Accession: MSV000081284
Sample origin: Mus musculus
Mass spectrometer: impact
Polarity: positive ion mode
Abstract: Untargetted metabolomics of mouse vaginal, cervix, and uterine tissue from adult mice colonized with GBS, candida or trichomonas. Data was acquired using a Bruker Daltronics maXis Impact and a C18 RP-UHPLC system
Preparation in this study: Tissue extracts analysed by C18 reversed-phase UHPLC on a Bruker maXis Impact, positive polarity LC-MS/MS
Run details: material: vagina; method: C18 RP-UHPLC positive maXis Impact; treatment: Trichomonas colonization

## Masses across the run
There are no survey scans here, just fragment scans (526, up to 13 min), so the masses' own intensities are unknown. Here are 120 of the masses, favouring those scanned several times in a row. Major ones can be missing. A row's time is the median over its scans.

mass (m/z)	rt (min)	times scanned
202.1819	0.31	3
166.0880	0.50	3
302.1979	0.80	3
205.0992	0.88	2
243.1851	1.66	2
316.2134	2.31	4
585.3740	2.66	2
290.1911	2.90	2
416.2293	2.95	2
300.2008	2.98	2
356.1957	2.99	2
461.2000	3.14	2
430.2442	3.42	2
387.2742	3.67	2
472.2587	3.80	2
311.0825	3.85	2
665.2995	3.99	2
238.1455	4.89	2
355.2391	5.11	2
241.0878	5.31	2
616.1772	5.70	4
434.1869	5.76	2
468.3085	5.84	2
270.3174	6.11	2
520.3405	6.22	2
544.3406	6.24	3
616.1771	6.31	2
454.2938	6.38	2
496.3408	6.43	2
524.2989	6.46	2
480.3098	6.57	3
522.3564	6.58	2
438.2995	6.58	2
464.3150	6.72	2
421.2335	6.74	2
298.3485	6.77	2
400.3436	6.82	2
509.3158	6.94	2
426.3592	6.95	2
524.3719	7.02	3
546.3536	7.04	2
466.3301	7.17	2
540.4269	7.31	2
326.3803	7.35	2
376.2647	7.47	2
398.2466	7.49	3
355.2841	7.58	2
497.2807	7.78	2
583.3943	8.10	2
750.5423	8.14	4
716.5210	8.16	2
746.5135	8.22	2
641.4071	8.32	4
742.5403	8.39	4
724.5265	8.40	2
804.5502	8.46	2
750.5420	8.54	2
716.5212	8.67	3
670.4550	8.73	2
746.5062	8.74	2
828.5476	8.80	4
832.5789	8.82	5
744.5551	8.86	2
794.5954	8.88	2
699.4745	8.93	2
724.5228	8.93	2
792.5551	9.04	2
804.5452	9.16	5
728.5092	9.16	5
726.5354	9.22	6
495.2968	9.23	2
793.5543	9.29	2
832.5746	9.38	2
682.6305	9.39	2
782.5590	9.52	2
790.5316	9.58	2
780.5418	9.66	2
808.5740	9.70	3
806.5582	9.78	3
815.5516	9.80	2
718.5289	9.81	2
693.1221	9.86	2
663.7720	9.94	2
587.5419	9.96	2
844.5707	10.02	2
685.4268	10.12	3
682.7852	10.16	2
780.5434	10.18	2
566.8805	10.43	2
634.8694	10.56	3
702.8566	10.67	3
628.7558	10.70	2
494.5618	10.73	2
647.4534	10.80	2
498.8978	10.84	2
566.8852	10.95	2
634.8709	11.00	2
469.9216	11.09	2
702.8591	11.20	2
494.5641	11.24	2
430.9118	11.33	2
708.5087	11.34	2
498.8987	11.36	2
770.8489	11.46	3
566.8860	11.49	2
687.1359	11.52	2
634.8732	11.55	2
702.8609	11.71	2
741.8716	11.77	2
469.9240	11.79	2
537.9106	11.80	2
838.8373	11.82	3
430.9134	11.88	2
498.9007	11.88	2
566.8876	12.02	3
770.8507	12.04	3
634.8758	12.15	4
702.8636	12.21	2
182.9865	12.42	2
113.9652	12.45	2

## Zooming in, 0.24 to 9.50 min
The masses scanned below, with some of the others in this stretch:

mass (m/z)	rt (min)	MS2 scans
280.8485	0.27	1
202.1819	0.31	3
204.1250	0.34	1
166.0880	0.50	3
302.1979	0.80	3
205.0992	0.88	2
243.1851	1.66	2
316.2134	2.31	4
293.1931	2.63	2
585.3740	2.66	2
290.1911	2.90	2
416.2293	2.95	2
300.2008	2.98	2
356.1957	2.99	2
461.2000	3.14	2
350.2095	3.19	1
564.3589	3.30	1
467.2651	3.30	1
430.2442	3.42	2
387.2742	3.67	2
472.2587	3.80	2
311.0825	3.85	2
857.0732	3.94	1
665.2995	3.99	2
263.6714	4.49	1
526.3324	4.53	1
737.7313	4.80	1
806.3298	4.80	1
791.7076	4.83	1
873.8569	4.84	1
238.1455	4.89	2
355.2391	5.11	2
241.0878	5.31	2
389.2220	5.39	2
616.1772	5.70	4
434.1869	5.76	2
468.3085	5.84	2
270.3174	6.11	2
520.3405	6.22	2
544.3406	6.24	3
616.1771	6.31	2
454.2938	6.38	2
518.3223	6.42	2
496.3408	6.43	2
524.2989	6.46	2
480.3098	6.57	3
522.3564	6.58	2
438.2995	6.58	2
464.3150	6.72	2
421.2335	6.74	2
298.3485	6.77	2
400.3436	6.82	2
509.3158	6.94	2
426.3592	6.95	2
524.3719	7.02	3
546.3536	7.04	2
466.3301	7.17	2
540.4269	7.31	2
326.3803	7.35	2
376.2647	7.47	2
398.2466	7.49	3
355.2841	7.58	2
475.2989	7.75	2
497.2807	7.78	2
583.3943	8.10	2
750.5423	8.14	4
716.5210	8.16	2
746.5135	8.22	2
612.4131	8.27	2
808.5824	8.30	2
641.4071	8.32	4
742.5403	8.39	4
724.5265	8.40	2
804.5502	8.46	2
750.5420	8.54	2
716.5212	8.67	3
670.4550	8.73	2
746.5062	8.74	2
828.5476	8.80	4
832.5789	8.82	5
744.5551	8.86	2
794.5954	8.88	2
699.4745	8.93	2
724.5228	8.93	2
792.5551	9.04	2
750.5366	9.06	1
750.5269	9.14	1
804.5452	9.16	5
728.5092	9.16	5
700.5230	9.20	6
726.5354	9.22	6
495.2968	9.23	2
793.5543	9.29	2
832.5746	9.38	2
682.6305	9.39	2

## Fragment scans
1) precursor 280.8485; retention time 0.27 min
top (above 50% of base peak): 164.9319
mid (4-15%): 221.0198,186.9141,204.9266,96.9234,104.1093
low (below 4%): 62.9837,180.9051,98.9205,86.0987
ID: Likely inorganic or metal-containing ion.

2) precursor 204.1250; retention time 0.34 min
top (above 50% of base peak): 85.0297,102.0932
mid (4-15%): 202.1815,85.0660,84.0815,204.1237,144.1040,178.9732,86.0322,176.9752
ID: Tentatively Acetylcarnitine, CC(=O)OC(CC(=O)O)C[N+](C)(C)C or a related isomer (C9H18NO4, [M]+).
Fragment ions: m/z 84.0815 C5H10N+ | m/z 85.0297 C4H5O2+ | m/z 85.0660 C5H9O+ | m/z 102.0932 C5H12NO+ | m/z 144.1040 C7H14NO2+ | m/z 204.1237 precursor

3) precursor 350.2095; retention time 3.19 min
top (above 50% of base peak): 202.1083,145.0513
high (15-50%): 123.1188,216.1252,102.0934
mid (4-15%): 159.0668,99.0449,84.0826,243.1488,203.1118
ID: Ion C18H28N3O4+, likely [M+H]+ of C18H27N3O4; structure open. A better scan would help confirm this.
Possible structures for C18H27N3O4 [M+H]+ (probability): Leu-Ala-Phe, CC(C)CC(N)C(=O)NC(C)C(=O)NC(Cc1ccccc1)C(=O)O 6% | Phe-Ala-Ile, CCC(C)C(NC(=O)C(C)NC(=O)C(N)Cc1ccccc1)C(=O)O 6% | Phe-Ile-Ala, CCC(C)C(NC(=O)C(N)Cc1ccccc1)C(=O)NC(C)C(=O)O 4% | Ala-Phe-Leu, CC(C)CC(NC(=O)C(Cc1ccccc1)NC(=O)C(C)N)C(=O)O 4% | Phe-Leu-Ala, CC(C)CC(NC(=O)C(N)Cc1ccccc1)C(=O)NC(C)C(=O)O 4% | other 76%
Fragment ions: m/z 84.0826 C5H10N+ | m/z 99.0449 C5H7O2+ | m/z 102.0934 C5H12NO+ | m/z 123.1188 C9H15+ | m/z 145.0513 C6H9O4+ | m/z 159.0668 C7H11O4+ | m/z 202.1083 C9H16NO4+ | m/z 216.1252 C10H18NO4+

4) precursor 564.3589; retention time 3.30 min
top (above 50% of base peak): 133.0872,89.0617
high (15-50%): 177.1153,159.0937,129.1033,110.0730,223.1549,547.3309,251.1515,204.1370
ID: [M+NH4]+ of C24H50O13, probably dodecaethylene glycol, OCCOCCOCCOCCOCCOCCOCCOCCOCCOCCOCCOCCO. Likely class: Organooxygen compounds.
Possible structures for C24H50O13 [M+NH4]+ (probability): dodecaethylene glycol, OCCOCCOCCOCCOCCOCCOCCOCCOCCOCCOCCOCCO 79% | other 21%
Fragment ions: m/z 89.0617 C4H9O2+ (piece *CCOCCO) | m/z 133.0872 C6H13O3+ (piece *CCOCCOCCO) | m/z 177.1153 C8H17O4+ (piece *CCOCCOCCOCCO) | m/z 223.1549 C10H23O5+ (piece *CCOCCOCCOCCOCCO) | m/z 251.1515 C11H23O6+ (piece *COCCOCCOCCOCCOCCO)

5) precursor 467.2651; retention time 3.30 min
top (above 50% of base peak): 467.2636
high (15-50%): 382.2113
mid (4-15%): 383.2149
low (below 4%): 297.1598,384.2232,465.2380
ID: Ion C24H36N4NaO4+, likely [M+Na]+ of C24H36N4O4; structure open. A better scan would help confirm this.
Possible structures for C24H36N4O4 [M+Na]+ (probability): CC(C)NC(=O)N1CCC(CC(=O)O)C(CCN2CC3CC(C2)c2cccc(=O)n2C3)C1 10% | CCCNC(=O)N(C)CC1Oc2ncc(C3=CCCC3)cc2C(=O)N(C(C)CO)CC1C 4% | other 86%
Fragment ions: m/z 382.2113 C20H29N3NaO3+ | m/z 384.2232 C23H30NO4+ | m/z 467.2636 precursor

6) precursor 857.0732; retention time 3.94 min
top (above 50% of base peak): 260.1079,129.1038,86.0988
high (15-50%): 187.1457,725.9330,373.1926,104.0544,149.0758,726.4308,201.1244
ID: Unassigned.

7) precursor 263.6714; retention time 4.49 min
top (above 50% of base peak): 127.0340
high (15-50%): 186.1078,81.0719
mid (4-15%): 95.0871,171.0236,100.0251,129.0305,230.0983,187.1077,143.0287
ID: Not annotated.

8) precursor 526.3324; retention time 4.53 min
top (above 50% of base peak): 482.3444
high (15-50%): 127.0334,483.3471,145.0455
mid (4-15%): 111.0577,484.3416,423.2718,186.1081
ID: Precursor loses CO2 to 482.3444. Small ions: 111.0577 C5H7N2O+.

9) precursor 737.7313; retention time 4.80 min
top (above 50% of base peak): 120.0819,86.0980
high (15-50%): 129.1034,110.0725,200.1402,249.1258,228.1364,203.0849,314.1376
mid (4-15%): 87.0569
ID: Ranked ion formulas (unconfirmed): C50H93N2O+ 0.20. Small ions: 120.0819 C8H10N+, 87.0569 C3H7N2O+, 86.0980 C5H12N+. Often a marker: 120.0819 (phenylalanine immonium), 86.0980 (leucine or isoleucine immonium); isomers are possible.

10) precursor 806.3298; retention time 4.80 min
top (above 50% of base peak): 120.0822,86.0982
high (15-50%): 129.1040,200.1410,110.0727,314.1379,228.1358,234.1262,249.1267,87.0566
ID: Small ions: 120.0822 C8H10N+, 87.0566 C3H7N2O+, 86.0982 C5H12N+. Often a marker: 120.0822 (phenylalanine immonium), 86.0982 (leucine or isoleucine immonium); isomers are possible.

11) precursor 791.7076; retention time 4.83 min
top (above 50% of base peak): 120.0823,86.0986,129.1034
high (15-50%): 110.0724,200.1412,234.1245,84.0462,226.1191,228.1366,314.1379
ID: Small ions: 120.0823 C8H10N+, 84.0462 C4H6NO+. Often a marker: 120.0823 (phenylalanine immonium), 84.0462 (glutamate or glutamine fragment); isomers are possible.

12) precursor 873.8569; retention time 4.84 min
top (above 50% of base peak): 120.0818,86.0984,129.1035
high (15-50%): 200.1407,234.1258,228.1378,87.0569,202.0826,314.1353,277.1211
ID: Small ions: 120.0818 C8H10N+, 87.0569 C3H7N2O+, 86.0984 C5H12N+. Often a marker: 120.0818 (phenylalanine immonium), 86.0984 (leucine or isoleucine immonium); isomers are possible.

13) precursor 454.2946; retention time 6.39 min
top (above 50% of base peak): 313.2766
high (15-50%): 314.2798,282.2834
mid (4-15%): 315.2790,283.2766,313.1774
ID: Level 3: LPE 16:0 | C21H44NO7P | [M+H]+.
Fragment ions: m/z 282.2834 C18H36NO+ | m/z 313.2766 C19H37O3+

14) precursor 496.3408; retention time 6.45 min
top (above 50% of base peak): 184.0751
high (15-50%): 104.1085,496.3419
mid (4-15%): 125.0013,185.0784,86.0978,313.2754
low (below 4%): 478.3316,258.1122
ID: lysophosphatidylcholine; LPC 16:0; C24H50NO7P; [M+H]+.
Fragment ions: m/z 86.0978 C5H12N+ | m/z 104.1085 C5H14NO+ | m/z 125.0013 C2H6O4P+ | m/z 184.0751 C5H15NO4P+ | m/z 313.2754 C19H37O3+ | m/z 496.3419 precursor

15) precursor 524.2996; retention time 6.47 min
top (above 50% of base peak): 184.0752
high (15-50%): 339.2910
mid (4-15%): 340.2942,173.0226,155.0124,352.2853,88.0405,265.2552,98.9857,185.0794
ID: Lipid LPS 18:1 (C24H46NO9P, [M+H]+); chains and positions are not fixed.
Fragment ions: m/z 88.0405 C3H6NO2+ | m/z 98.9857 H4O4P+ | m/z 155.0124 C3H8O5P+ | m/z 173.0226 C3H10O6P+ | m/z 184.0752 C5H15NO4P+ | m/z 265.2552 C18H33O+ | m/z 339.2910 C21H39O3+ | m/z 352.2853 C21H38NO3+

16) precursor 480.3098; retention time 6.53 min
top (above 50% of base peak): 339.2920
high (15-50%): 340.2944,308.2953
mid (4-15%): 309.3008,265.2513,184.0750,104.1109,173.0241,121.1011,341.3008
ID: Ion formula C23H47NO7P+; adduct and structure open.
Fragment ions: m/z 121.1011 C9H13+ | m/z 184.0750 C5H15NO4P+ | m/z 339.2920 C21H39O3+

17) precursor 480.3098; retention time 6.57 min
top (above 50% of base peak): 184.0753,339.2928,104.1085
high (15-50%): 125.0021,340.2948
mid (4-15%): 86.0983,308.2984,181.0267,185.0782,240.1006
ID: Ion formula C23H47NO7P+; adduct and structure open. Likely class: Glycerophospholipids.
Fragment ions: m/z 86.0983 C5H12N+ | m/z 104.1085 C5H14NO+ | m/z 125.0021 C2H6O4P+ | m/z 181.0267 C5H10O5P+ | m/z 184.0753 C5H15NO4P+ | m/z 240.1006 C8H19NO5P+ | m/z 308.2984 C20H38NO+ | m/z 339.2928 C21H39O3+

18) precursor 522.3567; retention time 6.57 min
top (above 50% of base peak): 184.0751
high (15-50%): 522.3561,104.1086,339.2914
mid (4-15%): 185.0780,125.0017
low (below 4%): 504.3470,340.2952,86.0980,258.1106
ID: [M+H]+ of LPC 18:1, C26H52NO7P (rule-based lipid annotation).
Fragment ions: m/z 104.1086 C5H14NO+ | m/z 125.0017 C2H6O4P+ | m/z 184.0751 C5H15NO4P+ | m/z 339.2914 C21H39O3+ | m/z 522.3561 precursor

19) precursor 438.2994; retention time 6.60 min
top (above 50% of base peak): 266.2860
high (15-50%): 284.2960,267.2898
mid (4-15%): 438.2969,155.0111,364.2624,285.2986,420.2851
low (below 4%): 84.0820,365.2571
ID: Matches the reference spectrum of LPE O-16:1: C21H44NO6P, ion [M+H]+.
Fragment ions: m/z 84.0820 C5H10N+ | m/z 155.0111 C3H8O5P+ | m/z 266.2860 C18H36N+ | m/z 284.2960 C18H38NO+ | m/z 364.2624 C18H39NO4P+

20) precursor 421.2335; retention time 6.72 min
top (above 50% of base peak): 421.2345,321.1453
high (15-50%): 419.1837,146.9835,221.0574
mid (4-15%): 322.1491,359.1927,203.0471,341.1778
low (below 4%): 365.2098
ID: Ion C18H39NaO7P+, likely [M+Na]+ of C18H39O7P; structure open.
Possible structures for C18H39O7P [M+Na]+ (probability): Tri(butoxyethyl)phosphate, CCCCOCCOP(=O)(OCCOCCCC)OCCOCCCC 16% | other 84%
Fragment ions: m/z 146.9835 C2H5NaO4P+ | m/z 221.0574 C6H15NaO5P+ | m/z 321.1453 C12H27NaO6P+ | m/z 341.1778 C14H30O7P+ | m/z 421.2345 precursor

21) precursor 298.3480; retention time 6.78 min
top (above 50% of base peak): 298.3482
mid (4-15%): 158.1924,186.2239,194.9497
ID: Ion formula C20H44N+; adduct and structure open. Likely class: Organonitrogen compounds.
Fragment ions: m/z 158.1924 C10H24N+ | m/z 186.2239 C12H28N+ | m/z 298.3482 precursor

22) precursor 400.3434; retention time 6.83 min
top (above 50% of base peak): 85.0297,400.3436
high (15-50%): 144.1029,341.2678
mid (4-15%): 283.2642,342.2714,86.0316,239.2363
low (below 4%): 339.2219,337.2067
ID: Ion formula C23H46NO4+; adduct and structure open. Likely class: Fatty Acyls.
Fragment ions: m/z 85.0297 C4H5O2+ | m/z 144.1029 C7H14NO2+ | m/z 283.2642 C18H35O2+ | m/z 400.3436 precursor

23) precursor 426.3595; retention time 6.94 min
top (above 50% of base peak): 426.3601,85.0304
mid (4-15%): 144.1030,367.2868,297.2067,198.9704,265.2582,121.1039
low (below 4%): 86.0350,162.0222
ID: Fragments are those of a acylcarnitine. Mass fits CAR 18:1, C25H47NO4, as [M+H]+.
Fragment ions: m/z 85.0304 C4H5O2+ | m/z 144.1030 C7H14NO2+ | m/z 297.2067 C17H29O4+ | m/z 367.2868 C22H39O4+ | m/z 426.3601 precursor

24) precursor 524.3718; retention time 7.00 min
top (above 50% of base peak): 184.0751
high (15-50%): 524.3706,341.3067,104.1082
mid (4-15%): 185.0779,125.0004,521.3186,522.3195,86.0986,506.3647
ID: Level 3: LPC 18:0 | C26H54NO7P | [M+H]+. Branching and the place of the chain on the backbone are not determined.
Fragment ions: m/z 104.1082 C5H14NO+ | m/z 125.0004 C2H6O4P+ | m/z 184.0751 C5H15NO4P+ | m/z 341.3067 C21H41O3+ | m/z 506.3647 C26H53NO6P+ | m/z 524.3706 precursor

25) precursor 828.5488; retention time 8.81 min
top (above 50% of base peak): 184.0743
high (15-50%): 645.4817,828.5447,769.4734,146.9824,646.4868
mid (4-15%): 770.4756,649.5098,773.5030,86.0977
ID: Best ion formula, uncertain: C46H80NNaO8P+.
Fragment ions: m/z 86.0977 C5H12N+ | m/z 146.9824 C2H5NaO4P+

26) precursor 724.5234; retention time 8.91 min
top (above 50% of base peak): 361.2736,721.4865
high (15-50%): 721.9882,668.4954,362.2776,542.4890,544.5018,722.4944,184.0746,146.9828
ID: Ion formula C41H75NO7P+; adduct and structure open. A better scan would help confirm this.

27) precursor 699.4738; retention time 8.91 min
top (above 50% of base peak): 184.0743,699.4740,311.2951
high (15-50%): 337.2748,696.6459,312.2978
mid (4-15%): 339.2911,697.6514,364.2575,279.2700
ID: Best ion formula, uncertain: C37H68N2O8P+.
Fragment ions: m/z 184.0743 C5H15NO4P+ | m/z 279.2700 C19H35O+ | m/z 311.2951 C20H39O2+ | m/z 339.2911 C21H39O3+ | m/z 699.4740 precursor

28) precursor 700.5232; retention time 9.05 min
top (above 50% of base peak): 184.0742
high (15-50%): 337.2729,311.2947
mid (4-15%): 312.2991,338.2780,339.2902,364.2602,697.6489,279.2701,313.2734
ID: Ion C39H75NO7P+, likely [M+H]+ of C39H74NO7P; structure open. A better scan would help confirm this.
Fragment ions: m/z 184.0742 C5H15NO4P+ | m/z 279.2701 C19H35O+ | m/z 339.2902 C21H39O3+

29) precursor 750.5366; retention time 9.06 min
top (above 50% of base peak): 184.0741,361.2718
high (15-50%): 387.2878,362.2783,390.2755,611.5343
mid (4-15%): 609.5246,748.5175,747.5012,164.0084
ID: Best ion formula, uncertain: C41H78NNaO7P+. Another ion of the same compound would help confirm this.
Fragment ions: m/z 390.2755 C18H42NNaO4P+ | m/z 609.5246 C39H70NaO3+

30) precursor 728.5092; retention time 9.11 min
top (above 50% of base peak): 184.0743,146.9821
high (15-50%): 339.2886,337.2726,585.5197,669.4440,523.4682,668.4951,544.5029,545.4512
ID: Precursor loses C3H9N to 669.4440, C2H4O2 to 668.4951.

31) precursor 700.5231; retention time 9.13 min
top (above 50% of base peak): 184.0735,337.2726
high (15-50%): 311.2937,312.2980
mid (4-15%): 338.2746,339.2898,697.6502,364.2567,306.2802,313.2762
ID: Best ion formula, uncertain: C39H75NO7P+. A better scan would help confirm this.
Fragment ions: m/z 306.2802 C20H36NO+ | m/z 313.2762 C19H37O3+

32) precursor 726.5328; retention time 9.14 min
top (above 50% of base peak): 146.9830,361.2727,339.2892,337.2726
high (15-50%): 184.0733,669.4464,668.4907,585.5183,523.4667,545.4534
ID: Precursor loses C2H8NO4P to 585.5183.

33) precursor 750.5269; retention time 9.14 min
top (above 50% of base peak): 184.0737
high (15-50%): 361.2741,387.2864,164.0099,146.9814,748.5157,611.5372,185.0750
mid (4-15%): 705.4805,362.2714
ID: No confident match or formula.

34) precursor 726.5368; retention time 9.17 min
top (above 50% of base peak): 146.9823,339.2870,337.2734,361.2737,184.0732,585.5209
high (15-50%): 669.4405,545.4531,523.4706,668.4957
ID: Best ion formula, uncertain: C41H77NO7P+.

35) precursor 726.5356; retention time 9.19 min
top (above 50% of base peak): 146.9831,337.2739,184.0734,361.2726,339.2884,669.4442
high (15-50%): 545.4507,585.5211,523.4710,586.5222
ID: Precursor loses C2H8NO4P to 585.5211.

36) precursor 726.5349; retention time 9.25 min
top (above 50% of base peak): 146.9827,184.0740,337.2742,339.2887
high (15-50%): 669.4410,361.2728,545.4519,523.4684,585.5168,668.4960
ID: Precursor loses C2H8NO4P to 585.5168.

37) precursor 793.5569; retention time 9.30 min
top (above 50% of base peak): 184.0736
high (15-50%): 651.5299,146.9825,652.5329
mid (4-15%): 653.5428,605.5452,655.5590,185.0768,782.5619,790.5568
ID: Best ion formula, uncertain: C45H79NO8P+. Likely class: Glycerophospholipids. What was isolated is the M+1 isotope of that ion.

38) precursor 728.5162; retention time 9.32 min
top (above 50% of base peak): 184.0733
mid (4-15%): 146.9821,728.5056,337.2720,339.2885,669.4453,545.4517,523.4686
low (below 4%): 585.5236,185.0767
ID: Best ion formula, uncertain: C38H76NNaO8P+. A better scan would help confirm this.
Fragment ions: m/z 146.9821 C2H5NaO4P+ | m/z 337.2720 C19H38NaO3+ | m/z 339.2885 C19H40NaO3+

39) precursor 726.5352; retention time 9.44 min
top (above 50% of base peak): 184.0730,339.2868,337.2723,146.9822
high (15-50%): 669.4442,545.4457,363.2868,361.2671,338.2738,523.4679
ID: Unassigned.

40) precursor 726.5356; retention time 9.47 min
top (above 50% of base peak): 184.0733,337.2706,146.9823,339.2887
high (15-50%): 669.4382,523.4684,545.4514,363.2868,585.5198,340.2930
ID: Precursor loses C2H8NO4P to 585.5198.

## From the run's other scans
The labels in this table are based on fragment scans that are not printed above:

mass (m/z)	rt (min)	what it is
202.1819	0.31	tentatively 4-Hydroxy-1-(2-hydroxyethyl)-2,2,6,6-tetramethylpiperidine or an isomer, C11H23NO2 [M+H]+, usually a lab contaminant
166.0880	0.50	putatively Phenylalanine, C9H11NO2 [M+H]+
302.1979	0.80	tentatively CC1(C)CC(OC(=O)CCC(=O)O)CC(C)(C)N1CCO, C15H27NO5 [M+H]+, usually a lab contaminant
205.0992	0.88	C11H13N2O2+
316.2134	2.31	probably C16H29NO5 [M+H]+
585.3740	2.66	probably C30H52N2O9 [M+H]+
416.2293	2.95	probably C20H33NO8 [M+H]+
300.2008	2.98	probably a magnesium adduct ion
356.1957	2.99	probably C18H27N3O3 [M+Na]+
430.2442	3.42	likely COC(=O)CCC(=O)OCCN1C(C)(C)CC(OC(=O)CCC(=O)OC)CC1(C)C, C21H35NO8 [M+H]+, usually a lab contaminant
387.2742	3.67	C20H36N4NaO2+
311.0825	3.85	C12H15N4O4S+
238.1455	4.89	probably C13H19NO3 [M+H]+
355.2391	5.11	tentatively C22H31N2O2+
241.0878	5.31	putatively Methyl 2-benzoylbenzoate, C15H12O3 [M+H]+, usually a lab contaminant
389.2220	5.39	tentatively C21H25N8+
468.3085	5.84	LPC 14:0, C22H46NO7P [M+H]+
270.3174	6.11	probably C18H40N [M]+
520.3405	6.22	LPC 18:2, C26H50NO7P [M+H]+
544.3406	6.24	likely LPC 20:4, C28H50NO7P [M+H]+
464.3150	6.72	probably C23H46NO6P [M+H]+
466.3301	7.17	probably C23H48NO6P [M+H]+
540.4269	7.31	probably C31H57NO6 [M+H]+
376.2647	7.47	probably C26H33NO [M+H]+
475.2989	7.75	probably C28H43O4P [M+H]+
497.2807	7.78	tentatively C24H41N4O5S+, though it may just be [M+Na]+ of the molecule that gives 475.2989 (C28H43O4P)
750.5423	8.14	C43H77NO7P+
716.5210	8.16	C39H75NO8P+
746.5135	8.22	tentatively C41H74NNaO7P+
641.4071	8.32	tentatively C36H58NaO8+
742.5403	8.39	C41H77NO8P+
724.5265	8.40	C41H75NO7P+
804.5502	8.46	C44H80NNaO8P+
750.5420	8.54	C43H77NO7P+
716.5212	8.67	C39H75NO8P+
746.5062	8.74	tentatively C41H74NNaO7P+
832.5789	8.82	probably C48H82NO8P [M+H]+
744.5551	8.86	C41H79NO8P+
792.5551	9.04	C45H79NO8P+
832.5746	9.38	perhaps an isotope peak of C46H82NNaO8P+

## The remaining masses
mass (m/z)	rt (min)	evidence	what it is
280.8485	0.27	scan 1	probably an inorganic or metal-containing ion
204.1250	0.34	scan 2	tentatively Acetylcarnitine or an isomer, C9H18NO4 [M]+
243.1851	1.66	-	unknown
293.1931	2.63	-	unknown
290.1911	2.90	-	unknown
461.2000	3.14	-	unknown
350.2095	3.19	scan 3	probably C18H27N3O4 [M+H]+
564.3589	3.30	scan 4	likely dodecaethylene glycol, C24H50O13 [M+NH4]+, usually a lab contaminant
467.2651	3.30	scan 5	probably C24H36N4O4 [M+Na]+
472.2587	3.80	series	likely a PEG-type polymer or detergent, in a series with steps of C2H4O
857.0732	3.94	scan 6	unknown
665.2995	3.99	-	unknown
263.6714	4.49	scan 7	unknown
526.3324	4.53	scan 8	unknown
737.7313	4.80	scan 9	unknown
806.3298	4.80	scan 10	unknown
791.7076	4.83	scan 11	unknown
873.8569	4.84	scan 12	unknown
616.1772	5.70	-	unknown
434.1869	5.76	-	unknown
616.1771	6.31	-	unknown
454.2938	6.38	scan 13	LPE 16:0, C21H44NO7P [M+H]+
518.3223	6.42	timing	probably [M+Na]+ of the molecule that gives 496.3408 (LPC 16:0)
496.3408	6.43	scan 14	LPC 16:0, C24H50NO7P [M+H]+
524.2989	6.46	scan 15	LPS 18:1, C24H46NO9P [M+H]+
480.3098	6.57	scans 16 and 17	C23H47NO7P+
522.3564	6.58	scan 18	LPC 18:1, C26H52NO7P [M+H]+
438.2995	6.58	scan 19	putatively LPE O-16:1, C21H44NO6P [M+H]+
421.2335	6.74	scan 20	probably C18H39O7P [M+Na]+
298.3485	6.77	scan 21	C20H44N+
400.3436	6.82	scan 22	C23H46NO4+
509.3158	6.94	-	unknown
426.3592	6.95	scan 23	CAR 18:1, C25H47NO4 [M+H]+
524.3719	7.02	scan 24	LPC 18:0, C26H54NO7P [M+H]+
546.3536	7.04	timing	probably [M+Na]+ of the molecule that gives 524.3719 (LPC 18:0)
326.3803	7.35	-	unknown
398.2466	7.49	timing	probably [M+Na]+ of the molecule that gives 376.2647 (C26H33NO)
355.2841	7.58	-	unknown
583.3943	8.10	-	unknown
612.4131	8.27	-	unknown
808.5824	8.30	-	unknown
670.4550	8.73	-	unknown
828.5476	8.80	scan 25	tentatively C46H80NNaO8P+
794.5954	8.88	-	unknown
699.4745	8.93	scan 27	tentatively C37H68N2O8P+
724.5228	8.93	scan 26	probably C41H75NO7P+
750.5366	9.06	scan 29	tentatively C41H78NNaO7P+
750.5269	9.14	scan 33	unknown
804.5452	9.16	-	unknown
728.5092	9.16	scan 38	tentatively C38H76NNaO8P+
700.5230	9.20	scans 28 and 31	probably C39H74NO7P [M+H]+
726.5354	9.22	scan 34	tentatively C41H77NO7P+
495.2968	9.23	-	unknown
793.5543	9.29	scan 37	perhaps an isotope peak of C45H79NO8P+
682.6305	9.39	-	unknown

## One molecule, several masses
- At 6.43 min, 2 masses probably come from one molecule, LPC 16:0 (C24H50NO7P): 496.3408 [M+H]+ and 518.3223 [M+Na]+.
- At 7.02 min, 2 masses probably come from one molecule, LPC 18:0 (C26H54NO7P): 524.3719 [M+H]+ and 546.3536 [M+Na]+.
- At 7.47 min, 2 masses probably come from one molecule, C26H33NO: 376.2647 [M+H]+ and 398.2466 [M+Na]+.